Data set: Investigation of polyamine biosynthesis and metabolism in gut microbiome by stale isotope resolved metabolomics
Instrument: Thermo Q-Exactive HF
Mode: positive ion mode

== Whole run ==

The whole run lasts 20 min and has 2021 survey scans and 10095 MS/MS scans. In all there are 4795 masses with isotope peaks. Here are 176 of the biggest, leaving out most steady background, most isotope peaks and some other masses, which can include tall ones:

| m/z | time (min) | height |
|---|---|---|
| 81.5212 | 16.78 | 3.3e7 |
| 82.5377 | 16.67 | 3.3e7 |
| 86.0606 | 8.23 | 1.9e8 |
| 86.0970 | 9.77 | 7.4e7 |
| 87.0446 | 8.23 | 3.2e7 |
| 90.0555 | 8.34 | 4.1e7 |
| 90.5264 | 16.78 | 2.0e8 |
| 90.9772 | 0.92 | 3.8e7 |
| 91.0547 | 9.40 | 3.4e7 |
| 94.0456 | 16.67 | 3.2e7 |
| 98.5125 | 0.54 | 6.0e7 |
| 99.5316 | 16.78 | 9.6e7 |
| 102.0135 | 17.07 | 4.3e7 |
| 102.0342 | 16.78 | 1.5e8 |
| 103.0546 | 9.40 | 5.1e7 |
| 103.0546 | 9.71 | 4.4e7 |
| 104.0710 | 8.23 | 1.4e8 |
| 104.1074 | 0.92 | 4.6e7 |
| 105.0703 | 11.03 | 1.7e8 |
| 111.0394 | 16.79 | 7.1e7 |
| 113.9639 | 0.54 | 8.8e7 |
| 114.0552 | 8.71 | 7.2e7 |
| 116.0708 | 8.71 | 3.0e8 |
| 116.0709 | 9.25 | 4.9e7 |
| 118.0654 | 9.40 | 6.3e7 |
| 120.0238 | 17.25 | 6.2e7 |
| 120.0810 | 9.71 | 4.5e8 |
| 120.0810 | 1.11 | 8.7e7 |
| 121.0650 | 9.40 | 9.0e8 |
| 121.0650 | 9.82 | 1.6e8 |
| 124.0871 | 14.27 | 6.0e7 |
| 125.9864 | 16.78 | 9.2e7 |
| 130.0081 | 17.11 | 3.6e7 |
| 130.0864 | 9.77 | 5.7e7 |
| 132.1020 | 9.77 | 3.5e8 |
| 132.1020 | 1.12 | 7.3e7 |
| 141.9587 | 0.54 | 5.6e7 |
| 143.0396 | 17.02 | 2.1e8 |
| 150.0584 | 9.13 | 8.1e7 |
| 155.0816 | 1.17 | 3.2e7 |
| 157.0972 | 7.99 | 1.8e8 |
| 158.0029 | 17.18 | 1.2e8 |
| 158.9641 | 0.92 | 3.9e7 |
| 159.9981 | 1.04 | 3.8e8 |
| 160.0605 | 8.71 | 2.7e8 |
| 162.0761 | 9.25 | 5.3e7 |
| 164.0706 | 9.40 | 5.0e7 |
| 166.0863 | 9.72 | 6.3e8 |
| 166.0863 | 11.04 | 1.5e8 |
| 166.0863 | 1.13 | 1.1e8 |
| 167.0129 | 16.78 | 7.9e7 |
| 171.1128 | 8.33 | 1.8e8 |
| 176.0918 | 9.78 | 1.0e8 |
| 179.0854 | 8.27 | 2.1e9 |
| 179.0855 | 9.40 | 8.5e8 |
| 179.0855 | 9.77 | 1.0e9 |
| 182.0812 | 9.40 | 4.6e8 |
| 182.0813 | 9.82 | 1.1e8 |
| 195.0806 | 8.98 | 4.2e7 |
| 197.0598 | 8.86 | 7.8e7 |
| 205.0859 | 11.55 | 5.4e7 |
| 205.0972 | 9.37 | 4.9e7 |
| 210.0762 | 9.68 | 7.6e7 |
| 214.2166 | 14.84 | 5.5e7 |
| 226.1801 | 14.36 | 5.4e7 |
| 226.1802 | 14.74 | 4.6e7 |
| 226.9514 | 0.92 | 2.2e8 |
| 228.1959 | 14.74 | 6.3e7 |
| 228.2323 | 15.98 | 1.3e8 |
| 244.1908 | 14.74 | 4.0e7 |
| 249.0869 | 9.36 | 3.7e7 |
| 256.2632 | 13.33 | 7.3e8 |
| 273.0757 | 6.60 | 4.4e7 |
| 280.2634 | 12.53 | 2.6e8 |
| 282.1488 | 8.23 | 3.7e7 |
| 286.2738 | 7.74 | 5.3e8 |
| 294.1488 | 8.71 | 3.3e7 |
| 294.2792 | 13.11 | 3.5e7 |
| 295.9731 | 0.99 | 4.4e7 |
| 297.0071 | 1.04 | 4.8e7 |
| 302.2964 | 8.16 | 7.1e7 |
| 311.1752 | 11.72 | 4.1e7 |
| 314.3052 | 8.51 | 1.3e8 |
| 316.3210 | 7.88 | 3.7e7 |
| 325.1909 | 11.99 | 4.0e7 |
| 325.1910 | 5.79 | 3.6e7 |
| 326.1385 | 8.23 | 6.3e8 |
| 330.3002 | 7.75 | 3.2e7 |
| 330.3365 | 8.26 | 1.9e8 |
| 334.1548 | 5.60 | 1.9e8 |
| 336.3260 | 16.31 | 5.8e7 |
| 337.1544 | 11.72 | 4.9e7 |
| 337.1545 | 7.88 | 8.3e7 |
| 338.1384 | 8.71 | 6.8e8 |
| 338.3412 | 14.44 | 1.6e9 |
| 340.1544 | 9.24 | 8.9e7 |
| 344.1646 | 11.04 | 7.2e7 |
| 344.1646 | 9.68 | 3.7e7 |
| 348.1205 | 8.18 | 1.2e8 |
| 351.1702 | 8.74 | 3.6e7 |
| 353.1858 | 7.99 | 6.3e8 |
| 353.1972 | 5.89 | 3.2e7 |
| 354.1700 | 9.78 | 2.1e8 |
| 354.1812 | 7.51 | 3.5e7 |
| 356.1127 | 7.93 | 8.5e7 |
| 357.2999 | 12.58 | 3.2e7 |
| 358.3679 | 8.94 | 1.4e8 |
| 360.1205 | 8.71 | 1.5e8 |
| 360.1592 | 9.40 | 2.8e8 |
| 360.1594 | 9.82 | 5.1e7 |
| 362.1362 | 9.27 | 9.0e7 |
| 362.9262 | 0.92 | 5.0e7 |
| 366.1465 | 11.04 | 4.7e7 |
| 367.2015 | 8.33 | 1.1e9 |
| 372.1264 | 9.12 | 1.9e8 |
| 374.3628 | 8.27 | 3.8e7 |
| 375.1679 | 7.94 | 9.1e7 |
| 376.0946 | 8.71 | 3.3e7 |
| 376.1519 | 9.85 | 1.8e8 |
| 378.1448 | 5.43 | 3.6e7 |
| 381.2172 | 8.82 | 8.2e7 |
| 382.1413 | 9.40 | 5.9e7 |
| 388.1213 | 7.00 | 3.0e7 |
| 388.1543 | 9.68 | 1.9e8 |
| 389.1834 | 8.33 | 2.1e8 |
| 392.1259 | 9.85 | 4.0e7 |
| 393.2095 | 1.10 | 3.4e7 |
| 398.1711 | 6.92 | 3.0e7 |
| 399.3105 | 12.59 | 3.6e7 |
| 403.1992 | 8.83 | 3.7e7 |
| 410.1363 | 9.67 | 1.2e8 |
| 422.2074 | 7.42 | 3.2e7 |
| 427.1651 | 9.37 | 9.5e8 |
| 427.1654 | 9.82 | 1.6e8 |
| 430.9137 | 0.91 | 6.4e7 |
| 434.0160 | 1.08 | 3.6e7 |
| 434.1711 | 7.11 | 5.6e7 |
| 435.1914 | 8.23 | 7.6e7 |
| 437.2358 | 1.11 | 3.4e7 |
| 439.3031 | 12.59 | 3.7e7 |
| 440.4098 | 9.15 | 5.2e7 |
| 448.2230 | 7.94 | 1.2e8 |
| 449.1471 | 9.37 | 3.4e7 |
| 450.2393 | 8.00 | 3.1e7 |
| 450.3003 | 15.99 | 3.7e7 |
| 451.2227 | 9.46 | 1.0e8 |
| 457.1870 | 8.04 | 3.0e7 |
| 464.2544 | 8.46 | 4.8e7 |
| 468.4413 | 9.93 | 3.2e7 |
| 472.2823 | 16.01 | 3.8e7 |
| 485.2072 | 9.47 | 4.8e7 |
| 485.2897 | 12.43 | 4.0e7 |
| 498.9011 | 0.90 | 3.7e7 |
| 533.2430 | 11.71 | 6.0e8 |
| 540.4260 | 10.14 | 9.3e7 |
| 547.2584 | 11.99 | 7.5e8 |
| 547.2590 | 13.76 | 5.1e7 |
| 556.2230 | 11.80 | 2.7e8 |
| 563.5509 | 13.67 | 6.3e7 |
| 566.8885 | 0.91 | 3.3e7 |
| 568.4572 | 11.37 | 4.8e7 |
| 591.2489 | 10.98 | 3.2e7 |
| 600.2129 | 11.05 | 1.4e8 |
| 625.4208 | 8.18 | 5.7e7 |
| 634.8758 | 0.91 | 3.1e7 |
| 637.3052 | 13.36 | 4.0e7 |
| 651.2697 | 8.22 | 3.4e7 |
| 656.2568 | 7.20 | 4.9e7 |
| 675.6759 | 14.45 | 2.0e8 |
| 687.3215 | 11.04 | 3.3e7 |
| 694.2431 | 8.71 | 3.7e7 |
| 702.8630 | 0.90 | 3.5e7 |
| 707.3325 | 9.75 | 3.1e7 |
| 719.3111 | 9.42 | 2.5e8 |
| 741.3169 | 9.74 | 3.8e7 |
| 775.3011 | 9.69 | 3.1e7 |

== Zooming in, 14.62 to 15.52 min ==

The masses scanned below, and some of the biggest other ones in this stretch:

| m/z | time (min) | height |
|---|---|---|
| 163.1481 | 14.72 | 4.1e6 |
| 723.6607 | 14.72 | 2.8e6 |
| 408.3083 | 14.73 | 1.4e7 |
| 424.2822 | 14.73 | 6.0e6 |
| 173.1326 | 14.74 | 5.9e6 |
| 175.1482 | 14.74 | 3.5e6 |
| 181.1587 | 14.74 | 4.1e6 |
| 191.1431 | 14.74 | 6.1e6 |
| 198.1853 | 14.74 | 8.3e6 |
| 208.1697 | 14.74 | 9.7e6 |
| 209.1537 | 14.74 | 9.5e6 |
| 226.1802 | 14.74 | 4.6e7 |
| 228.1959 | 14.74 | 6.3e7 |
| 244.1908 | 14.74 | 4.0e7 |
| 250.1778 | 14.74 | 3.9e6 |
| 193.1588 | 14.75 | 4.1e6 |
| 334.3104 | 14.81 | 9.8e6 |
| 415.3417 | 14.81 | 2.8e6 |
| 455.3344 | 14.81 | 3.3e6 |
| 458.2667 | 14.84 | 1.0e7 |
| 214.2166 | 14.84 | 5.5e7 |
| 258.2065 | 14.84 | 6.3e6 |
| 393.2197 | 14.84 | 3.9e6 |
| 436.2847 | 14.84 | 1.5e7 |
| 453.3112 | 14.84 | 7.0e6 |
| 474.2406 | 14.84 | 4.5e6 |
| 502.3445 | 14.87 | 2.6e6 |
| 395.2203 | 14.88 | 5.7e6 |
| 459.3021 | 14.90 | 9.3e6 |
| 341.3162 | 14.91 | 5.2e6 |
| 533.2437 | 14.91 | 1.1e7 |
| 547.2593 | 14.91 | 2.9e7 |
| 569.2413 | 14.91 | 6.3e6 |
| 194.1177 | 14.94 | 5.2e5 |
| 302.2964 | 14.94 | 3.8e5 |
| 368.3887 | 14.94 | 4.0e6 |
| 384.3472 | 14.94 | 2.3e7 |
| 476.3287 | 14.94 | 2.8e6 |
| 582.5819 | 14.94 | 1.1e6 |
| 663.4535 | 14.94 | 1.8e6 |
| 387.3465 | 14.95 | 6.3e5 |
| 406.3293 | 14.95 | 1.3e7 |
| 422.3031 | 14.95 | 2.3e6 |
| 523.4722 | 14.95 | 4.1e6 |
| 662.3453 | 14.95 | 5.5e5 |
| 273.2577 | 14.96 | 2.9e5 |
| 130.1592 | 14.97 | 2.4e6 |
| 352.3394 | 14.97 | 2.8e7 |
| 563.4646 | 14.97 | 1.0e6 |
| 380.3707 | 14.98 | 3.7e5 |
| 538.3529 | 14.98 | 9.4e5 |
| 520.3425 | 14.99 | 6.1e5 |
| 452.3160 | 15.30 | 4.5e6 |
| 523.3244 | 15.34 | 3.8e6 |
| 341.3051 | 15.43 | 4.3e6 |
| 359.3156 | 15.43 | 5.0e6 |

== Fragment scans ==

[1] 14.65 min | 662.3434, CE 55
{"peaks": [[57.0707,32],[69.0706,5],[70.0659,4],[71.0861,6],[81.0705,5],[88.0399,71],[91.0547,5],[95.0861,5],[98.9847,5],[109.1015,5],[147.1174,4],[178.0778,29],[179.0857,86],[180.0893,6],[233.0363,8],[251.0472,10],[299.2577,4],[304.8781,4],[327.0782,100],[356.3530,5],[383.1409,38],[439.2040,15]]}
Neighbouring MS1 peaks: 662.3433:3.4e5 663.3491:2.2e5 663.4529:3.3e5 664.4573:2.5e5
Fragments with one fitting formula: 95.0861 C7H11+, 88.0399 C3H6NO2+, 81.0705 C6H9+, 71.0861 C5H11+.

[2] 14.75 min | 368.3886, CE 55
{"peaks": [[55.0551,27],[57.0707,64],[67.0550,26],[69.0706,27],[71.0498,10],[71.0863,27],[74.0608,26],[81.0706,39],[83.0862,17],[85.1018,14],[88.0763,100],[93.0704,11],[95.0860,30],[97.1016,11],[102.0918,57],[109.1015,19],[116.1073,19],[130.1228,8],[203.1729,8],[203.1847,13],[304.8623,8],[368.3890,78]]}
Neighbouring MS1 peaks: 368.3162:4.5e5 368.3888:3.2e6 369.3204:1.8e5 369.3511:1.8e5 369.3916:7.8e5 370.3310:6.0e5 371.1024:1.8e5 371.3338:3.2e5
Assigned product ions: 102.0918 C5H12NO+, 88.0763 C4H10NO+, 81.0706 C6H9+, 57.0707 C4H9+. [M+H]+ of C24H49NO; a weak lead is tetracosanamide, CCCCCCCCCCCCCCCCCCCCCCCC(N)=O or something close to it. Estimated probability 0.52.
Candidates for C24H49NO [M+H]+, with the chance of each:
- tetracosanamide, CCCCCCCCCCCCCCCCCCCCCCCC(N)=O (38%)
- none of these (62%)

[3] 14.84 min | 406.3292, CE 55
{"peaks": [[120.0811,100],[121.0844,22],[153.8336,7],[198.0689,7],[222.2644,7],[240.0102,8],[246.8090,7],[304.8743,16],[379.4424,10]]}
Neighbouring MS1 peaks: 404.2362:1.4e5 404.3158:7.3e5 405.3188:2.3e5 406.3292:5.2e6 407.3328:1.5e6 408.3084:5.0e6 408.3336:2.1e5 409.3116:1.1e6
The ion is C23H45NNaO3+. This ion alone may not settle the call. Estimated probability 0.98.

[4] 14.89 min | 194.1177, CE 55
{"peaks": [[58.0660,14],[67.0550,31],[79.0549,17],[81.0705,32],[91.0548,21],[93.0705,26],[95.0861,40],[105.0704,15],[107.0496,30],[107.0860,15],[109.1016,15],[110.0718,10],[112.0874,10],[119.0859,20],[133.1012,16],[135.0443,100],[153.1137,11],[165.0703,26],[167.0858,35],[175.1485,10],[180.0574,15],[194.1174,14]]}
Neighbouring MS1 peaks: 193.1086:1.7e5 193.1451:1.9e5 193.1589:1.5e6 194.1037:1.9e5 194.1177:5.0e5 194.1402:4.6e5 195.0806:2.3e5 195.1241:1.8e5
Precursor loses C3H9N to 135.0443. [M]+ of C11H16NO2; best candidate, uncertain: (4-carboxyphenyl)methyl-trimethylazanium, C[N+](C)(C)Cc1ccc(C(=O)O)cc1. Estimated probability 0.65. The spectrum may be mixed.
Candidates for C11H16NO2 [M]+, with the chance of each:
- (4-carboxyphenyl)methyl-trimethylazanium, C[N+](C)(C)Cc1ccc(C(=O)O)cc1 (65%)
- none of these (35%)

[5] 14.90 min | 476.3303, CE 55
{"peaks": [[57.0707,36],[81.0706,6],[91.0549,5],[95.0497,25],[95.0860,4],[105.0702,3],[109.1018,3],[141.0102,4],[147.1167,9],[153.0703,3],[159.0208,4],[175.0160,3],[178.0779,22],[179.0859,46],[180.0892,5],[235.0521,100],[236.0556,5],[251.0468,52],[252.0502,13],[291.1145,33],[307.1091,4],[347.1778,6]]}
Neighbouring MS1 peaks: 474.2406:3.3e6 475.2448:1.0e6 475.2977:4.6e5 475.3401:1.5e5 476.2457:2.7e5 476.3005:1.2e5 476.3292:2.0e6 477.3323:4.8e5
Fragments with one fitting formula: 95.0497 C6H7O+, 81.0706 C6H9+.

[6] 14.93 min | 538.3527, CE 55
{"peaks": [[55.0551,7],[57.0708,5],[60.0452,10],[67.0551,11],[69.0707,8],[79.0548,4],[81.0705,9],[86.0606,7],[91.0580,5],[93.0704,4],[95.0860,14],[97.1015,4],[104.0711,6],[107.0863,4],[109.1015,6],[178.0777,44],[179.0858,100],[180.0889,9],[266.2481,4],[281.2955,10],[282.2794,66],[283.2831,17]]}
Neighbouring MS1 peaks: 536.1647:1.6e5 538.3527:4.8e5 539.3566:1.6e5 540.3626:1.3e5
Fragments with one fitting formula: 104.0711 C4H10NO2+, 95.0860 C7H11+, 86.0606 C4H8NO+, 81.0705 C6H9+, 69.0707 C5H9+.

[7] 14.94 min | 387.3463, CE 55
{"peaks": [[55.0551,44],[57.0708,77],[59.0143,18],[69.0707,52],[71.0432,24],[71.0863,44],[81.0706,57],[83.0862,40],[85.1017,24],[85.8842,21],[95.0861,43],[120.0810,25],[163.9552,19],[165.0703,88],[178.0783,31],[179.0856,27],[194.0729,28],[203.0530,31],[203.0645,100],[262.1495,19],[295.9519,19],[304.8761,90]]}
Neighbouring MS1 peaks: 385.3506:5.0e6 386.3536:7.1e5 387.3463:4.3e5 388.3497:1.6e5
Fragments with one fitting formula: 120.0810 C8H10N+, 95.0861 C7H11+, 83.0862 C6H11+, 81.0706 C6H9+, 71.0863 C5H11+. Commonly read as 120.0810 (phenylalanine immonium), though other structures fit.

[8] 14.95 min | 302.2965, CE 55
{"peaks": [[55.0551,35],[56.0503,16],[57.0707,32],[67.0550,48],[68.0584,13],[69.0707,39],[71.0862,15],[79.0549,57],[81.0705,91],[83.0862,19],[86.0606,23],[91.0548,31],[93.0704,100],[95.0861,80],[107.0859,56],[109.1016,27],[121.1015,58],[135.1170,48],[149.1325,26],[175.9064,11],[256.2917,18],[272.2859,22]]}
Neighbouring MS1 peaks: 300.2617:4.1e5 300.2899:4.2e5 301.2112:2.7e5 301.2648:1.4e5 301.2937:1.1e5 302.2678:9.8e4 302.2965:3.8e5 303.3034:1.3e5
Precursor loses CH2O to 272.2859, CH2O2 to 256.2917. Fragments with one fitting formula: 95.0861 C7H11+, 93.0704 C7H9+, 81.0705 C6H9+, 79.0549 C6H7+, 67.0550 C5H7+.

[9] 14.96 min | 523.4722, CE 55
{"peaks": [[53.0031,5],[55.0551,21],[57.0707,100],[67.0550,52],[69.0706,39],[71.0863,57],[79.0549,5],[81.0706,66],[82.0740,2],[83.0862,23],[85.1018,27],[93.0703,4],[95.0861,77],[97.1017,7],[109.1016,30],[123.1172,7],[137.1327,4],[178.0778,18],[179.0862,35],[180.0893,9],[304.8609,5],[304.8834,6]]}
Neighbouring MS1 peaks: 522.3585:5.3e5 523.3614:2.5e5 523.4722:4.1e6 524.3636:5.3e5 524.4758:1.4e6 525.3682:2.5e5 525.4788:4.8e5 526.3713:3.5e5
Peaks explained: 95.0861 C7H11+, 81.0706 C6H9+, 57.0707 C4H9+. Likely formula C33H64O5 ([M+H-H2O]+, ion C33H63O4+). Estimated probability 0.92.

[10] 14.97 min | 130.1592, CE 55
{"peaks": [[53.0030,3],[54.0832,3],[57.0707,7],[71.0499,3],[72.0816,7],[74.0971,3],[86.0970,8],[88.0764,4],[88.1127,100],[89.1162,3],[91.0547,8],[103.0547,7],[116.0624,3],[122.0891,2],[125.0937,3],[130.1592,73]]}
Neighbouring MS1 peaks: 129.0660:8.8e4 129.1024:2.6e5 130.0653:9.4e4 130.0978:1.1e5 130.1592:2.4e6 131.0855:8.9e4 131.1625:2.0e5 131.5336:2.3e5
Assigned ions: 88.1127 C5H14N+, 86.0970 C5H12N+, 72.0816 C4H10N+, 57.0707 C4H9+. The ion is C8H20N+. Estimated probability 1.00. Likely class: Organonitrogen compounds.

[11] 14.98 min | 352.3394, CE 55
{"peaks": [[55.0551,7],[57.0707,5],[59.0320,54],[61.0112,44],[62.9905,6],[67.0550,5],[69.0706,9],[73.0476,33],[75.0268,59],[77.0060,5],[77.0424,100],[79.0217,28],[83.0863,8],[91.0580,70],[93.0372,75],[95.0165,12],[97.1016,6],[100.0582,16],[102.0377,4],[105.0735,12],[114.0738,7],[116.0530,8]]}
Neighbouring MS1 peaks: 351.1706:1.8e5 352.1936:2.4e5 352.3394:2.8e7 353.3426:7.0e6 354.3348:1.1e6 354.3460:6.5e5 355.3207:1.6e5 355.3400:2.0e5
Fragments with one fitting formula: 97.1016 C7H13+, 83.0863 C6H11+, 69.0706 C5H9+, 67.0550 C5H7+.

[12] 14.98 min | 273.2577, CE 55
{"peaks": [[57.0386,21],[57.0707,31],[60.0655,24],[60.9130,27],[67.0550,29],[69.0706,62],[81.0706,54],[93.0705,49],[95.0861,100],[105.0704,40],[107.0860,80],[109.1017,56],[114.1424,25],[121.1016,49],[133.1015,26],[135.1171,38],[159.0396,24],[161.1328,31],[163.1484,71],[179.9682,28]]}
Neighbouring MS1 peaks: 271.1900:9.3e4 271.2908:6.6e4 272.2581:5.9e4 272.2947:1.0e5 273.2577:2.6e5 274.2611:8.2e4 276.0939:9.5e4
Peaks explained: 107.0860 C8H11+, 95.0861 C7H11+. The ion is C20H33+. Estimated probability 1.00.

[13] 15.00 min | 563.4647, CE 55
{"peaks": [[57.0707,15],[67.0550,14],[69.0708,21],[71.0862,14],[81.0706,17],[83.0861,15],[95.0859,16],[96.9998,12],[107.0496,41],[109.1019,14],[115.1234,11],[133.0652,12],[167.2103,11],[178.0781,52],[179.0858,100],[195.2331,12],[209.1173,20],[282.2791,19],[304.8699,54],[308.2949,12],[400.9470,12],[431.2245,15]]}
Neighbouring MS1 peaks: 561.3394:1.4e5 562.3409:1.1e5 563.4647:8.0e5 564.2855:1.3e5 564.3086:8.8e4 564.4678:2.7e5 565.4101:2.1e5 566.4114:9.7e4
Elutes with scan 9, and together they fit one molecule, C33H64O5, as [M+H-H2O]+ there and [M+Na]+ here. Without that clue: Fragments with one fitting formula: 109.1019 C8H13+, 107.0496 C7H7O+, 95.0859 C7H11+, 83.0861 C6H11+, 81.0706 C6H9+.

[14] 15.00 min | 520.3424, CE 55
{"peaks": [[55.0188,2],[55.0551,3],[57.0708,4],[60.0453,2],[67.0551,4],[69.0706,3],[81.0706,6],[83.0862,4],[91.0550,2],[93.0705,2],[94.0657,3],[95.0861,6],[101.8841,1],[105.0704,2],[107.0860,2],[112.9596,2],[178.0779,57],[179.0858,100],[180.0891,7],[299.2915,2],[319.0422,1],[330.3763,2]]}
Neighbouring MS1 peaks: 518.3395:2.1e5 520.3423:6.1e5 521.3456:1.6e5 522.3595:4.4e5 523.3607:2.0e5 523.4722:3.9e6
Fragments with one fitting formula: 95.0861 C7H11+, 81.0706 C6H9+.

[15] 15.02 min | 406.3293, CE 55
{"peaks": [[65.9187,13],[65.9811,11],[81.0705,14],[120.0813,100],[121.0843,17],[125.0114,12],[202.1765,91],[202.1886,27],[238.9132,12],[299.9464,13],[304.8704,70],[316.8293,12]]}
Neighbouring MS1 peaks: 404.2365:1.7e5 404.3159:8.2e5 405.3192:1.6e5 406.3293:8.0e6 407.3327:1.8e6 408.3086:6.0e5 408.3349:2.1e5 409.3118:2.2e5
The ion is C23H45NNaO3+. This ion alone may not settle the call. Much of the strong signal is not assigned to this ion.

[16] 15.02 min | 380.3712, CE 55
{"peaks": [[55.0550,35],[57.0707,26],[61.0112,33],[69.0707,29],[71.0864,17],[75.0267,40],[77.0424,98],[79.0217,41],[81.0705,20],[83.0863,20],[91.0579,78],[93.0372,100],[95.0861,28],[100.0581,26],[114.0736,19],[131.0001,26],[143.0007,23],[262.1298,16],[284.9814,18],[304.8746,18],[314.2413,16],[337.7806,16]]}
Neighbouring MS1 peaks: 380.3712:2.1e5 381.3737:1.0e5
Fragments with one fitting formula: 95.0861 C7H11+, 83.0863 C6H11+, 81.0705 C6H9+.

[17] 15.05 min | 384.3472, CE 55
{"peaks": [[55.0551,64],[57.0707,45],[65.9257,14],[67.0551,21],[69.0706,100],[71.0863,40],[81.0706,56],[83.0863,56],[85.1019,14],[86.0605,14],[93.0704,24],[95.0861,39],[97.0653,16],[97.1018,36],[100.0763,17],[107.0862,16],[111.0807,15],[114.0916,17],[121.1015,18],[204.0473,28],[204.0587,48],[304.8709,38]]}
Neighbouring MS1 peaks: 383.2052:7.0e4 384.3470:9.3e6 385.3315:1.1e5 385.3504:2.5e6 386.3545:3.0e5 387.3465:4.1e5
This mass peaks at the same time as that of scan 3, and the two masses fit one molecule, C23H45NO3, as [M+Na]+ there and [M+H]+ here. The ion is then C23H46NO3+.

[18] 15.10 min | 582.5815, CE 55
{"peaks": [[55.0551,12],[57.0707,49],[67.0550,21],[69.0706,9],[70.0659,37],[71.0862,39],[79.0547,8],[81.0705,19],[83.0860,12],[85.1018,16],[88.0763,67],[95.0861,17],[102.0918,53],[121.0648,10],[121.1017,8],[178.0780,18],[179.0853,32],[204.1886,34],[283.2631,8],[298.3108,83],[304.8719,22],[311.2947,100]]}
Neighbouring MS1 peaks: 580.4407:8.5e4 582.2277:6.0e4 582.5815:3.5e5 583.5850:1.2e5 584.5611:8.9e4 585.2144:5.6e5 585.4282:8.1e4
Fragment formulas: 81.0705 C6H9+, 71.0862 C5H11+, 67.0550 C5H7+, 57.0707 C4H9+. Best ion formula, uncertain: C37H76NO3+. Estimated probability 0.76.

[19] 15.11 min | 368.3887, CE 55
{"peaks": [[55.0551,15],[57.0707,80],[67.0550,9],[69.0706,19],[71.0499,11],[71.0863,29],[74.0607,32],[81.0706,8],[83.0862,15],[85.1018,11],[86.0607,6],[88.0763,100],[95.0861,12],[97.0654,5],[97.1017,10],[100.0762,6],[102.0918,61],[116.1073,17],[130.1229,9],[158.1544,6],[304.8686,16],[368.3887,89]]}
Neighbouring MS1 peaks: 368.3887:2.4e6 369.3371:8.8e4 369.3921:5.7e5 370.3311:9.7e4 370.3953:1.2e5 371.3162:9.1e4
Fragment formulas: 102.0918 C5H12NO+, 88.0763 C4H10NO+, 74.0607 C3H8NO+, 71.0863 C5H11+, 69.0706 C5H9+, 57.0707 C4H9+. [M+H]+ of C24H49NO; a weak lead is tetracosanamide, CCCCCCCCCCCCCCCCCCCCCCCC(N)=O or something close to it. Estimated probability 0.52.
Candidates for C24H49NO [M+H]+, with the chance of each:
- tetracosanamide, CCCCCCCCCCCCCCCCCCCCCCCC(N)=O (38%)
- none of these (62%)

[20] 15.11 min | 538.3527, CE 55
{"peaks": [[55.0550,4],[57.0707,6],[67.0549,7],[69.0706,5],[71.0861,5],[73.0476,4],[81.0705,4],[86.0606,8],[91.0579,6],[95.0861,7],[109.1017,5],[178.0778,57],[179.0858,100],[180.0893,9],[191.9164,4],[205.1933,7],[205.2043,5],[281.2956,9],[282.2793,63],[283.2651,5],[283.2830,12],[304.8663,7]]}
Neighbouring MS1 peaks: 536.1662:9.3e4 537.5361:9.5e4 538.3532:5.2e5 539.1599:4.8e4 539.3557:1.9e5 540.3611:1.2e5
Fragments with one fitting formula: 95.0861 C7H11+, 86.0606 C4H8NO+, 69.0706 C5H9+, 67.0549 C5H7+.

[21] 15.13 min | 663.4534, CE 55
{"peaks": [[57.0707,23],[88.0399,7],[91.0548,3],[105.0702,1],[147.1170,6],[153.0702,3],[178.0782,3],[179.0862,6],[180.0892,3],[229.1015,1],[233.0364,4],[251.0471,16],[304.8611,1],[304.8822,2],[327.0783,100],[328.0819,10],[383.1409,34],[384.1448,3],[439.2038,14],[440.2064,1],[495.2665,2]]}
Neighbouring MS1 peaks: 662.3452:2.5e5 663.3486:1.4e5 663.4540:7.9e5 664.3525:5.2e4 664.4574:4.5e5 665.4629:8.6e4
Fragments: 251.0471 C12H12O4P+, 179.0862 C14H11+, 57.0707 C4H9+. Likely formula C42H63O4P ([M+H]+, ion C42H64O4P+).

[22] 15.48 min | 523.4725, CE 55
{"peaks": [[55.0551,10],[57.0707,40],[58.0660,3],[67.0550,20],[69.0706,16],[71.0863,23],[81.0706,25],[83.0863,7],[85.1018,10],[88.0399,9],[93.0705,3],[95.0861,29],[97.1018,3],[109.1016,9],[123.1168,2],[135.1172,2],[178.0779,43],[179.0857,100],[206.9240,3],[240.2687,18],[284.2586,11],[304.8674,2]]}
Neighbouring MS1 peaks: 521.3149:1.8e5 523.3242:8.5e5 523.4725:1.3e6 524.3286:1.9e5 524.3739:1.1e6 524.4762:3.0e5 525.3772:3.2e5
Best ion formula, uncertain: C33H63O4+. This spectrum alone may not be enough to confirm it.

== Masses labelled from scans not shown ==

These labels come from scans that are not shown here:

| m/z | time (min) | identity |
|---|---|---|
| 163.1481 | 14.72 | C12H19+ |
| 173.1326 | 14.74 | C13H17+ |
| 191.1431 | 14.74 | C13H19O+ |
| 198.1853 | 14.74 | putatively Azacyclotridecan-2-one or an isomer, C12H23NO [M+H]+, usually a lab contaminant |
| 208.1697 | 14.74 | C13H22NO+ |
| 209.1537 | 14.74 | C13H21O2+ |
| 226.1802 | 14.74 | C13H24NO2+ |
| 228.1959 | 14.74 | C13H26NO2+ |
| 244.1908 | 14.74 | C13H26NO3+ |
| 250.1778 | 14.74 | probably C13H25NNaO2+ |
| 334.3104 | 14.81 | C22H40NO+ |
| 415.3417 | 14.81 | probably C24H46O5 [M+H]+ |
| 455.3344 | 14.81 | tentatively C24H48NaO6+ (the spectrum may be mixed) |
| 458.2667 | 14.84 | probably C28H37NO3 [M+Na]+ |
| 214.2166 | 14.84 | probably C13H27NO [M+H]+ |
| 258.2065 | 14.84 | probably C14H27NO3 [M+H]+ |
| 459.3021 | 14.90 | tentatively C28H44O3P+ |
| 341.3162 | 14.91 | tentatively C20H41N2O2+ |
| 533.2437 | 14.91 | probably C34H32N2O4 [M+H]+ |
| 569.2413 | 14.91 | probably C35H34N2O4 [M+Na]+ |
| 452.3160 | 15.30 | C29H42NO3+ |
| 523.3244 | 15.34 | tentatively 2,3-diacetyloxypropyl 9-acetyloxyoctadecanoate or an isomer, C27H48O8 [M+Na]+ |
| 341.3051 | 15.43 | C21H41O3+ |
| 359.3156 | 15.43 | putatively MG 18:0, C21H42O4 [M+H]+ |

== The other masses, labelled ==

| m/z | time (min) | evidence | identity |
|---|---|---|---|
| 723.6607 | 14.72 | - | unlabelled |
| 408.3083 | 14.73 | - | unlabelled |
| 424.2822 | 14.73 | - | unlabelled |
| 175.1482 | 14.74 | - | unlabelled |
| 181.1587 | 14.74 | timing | probably [M+H-NH3]+ of the molecule that gives 198.1853 (putatively Azacyclotridecan-2-one or an isomer), usually a lab contaminant |
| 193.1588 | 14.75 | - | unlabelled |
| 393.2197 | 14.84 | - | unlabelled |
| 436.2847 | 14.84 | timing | probably [M+H]+ of the molecule that gives 458.2667 (C28H37NO3) |
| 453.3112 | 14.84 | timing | probably [M+NH4]+ of the molecule that gives 458.2667 (C28H37NO3) |
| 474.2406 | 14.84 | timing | probably [M+K]+ of the molecule that gives 458.2667 (C28H37NO3) |
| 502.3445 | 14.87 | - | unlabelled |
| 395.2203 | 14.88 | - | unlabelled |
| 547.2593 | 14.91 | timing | probably [M+H]+ of the molecule that gives 569.2413 (C35H34N2O4) |
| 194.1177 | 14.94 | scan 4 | tentatively (4-carboxyphenyl)methyl-trimethylazanium, C11H16NO2 [M]+ (the spectrum may be mixed), usually a lab contaminant |
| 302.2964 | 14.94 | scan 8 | unlabelled |
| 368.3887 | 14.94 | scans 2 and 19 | tentatively tetracosanamide or an isomer, C24H49NO [M+H]+, usually a lab contaminant |
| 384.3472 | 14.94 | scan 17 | probably C23H45NO3 [M+H]+ |
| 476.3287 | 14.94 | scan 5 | unlabelled |
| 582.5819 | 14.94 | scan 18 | tentatively C37H76NO3+ |
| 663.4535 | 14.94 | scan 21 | probably C42H63O4P [M+H]+ |
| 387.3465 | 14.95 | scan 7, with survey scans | probably an isotope peak of 384.3472 |
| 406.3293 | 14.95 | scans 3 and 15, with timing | probably [M+Na]+ of the molecule that gives 384.3472 (C23H45NO3) |
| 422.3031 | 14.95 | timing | probably [M+K]+ of the molecule that gives 384.3472 (C23H45NO3) |
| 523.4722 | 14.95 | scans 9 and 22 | probably C33H64O5 [M+H-H2O]+ |
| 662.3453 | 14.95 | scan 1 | unlabelled |
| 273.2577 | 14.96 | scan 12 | C20H33+ |
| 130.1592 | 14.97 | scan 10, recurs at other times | C8H20N+ (perhaps background, or a peak's tail) |
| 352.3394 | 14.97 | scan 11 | unlabelled |
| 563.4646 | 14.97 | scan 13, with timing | probably [M+Na]+ of the molecule that gives 523.4722 (C33H64O5) |
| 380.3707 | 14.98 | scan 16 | unlabelled |
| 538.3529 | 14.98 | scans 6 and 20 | unlabelled |
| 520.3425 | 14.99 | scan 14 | unlabelled |

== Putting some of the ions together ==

- At 14.74 min, 2 masses probably come from one molecule, putatively Azacyclotridecan-2-one or an isomer (C12H23NO), usually a lab contaminant: 198.1853 [M+H]+ and 181.1587 [M+H-NH3]+.
- At 14.84 min, 4 masses probably come from one molecule, C28H37NO3: 458.2667 [M+Na]+, 436.2847 [M+H]+, 453.3112 [M+NH4]+ and 474.2406 [M+K]+.
- At 14.91 min, 2 masses probably come from one molecule, C35H34N2O4: 569.2413 [M+Na]+ and 547.2593 [M+H]+.
- At 14.94 min, 3 masses probably come from one molecule, C23H45NO3: 384.3472 [M+H]+, 406.3293 [M+Na]+ and 422.3031 [M+K]+.
- At 14.95 min, 2 masses probably come from one molecule, C33H64O5: 523.4722 [M+H-H2O]+ and 563.4646 [M+Na]+.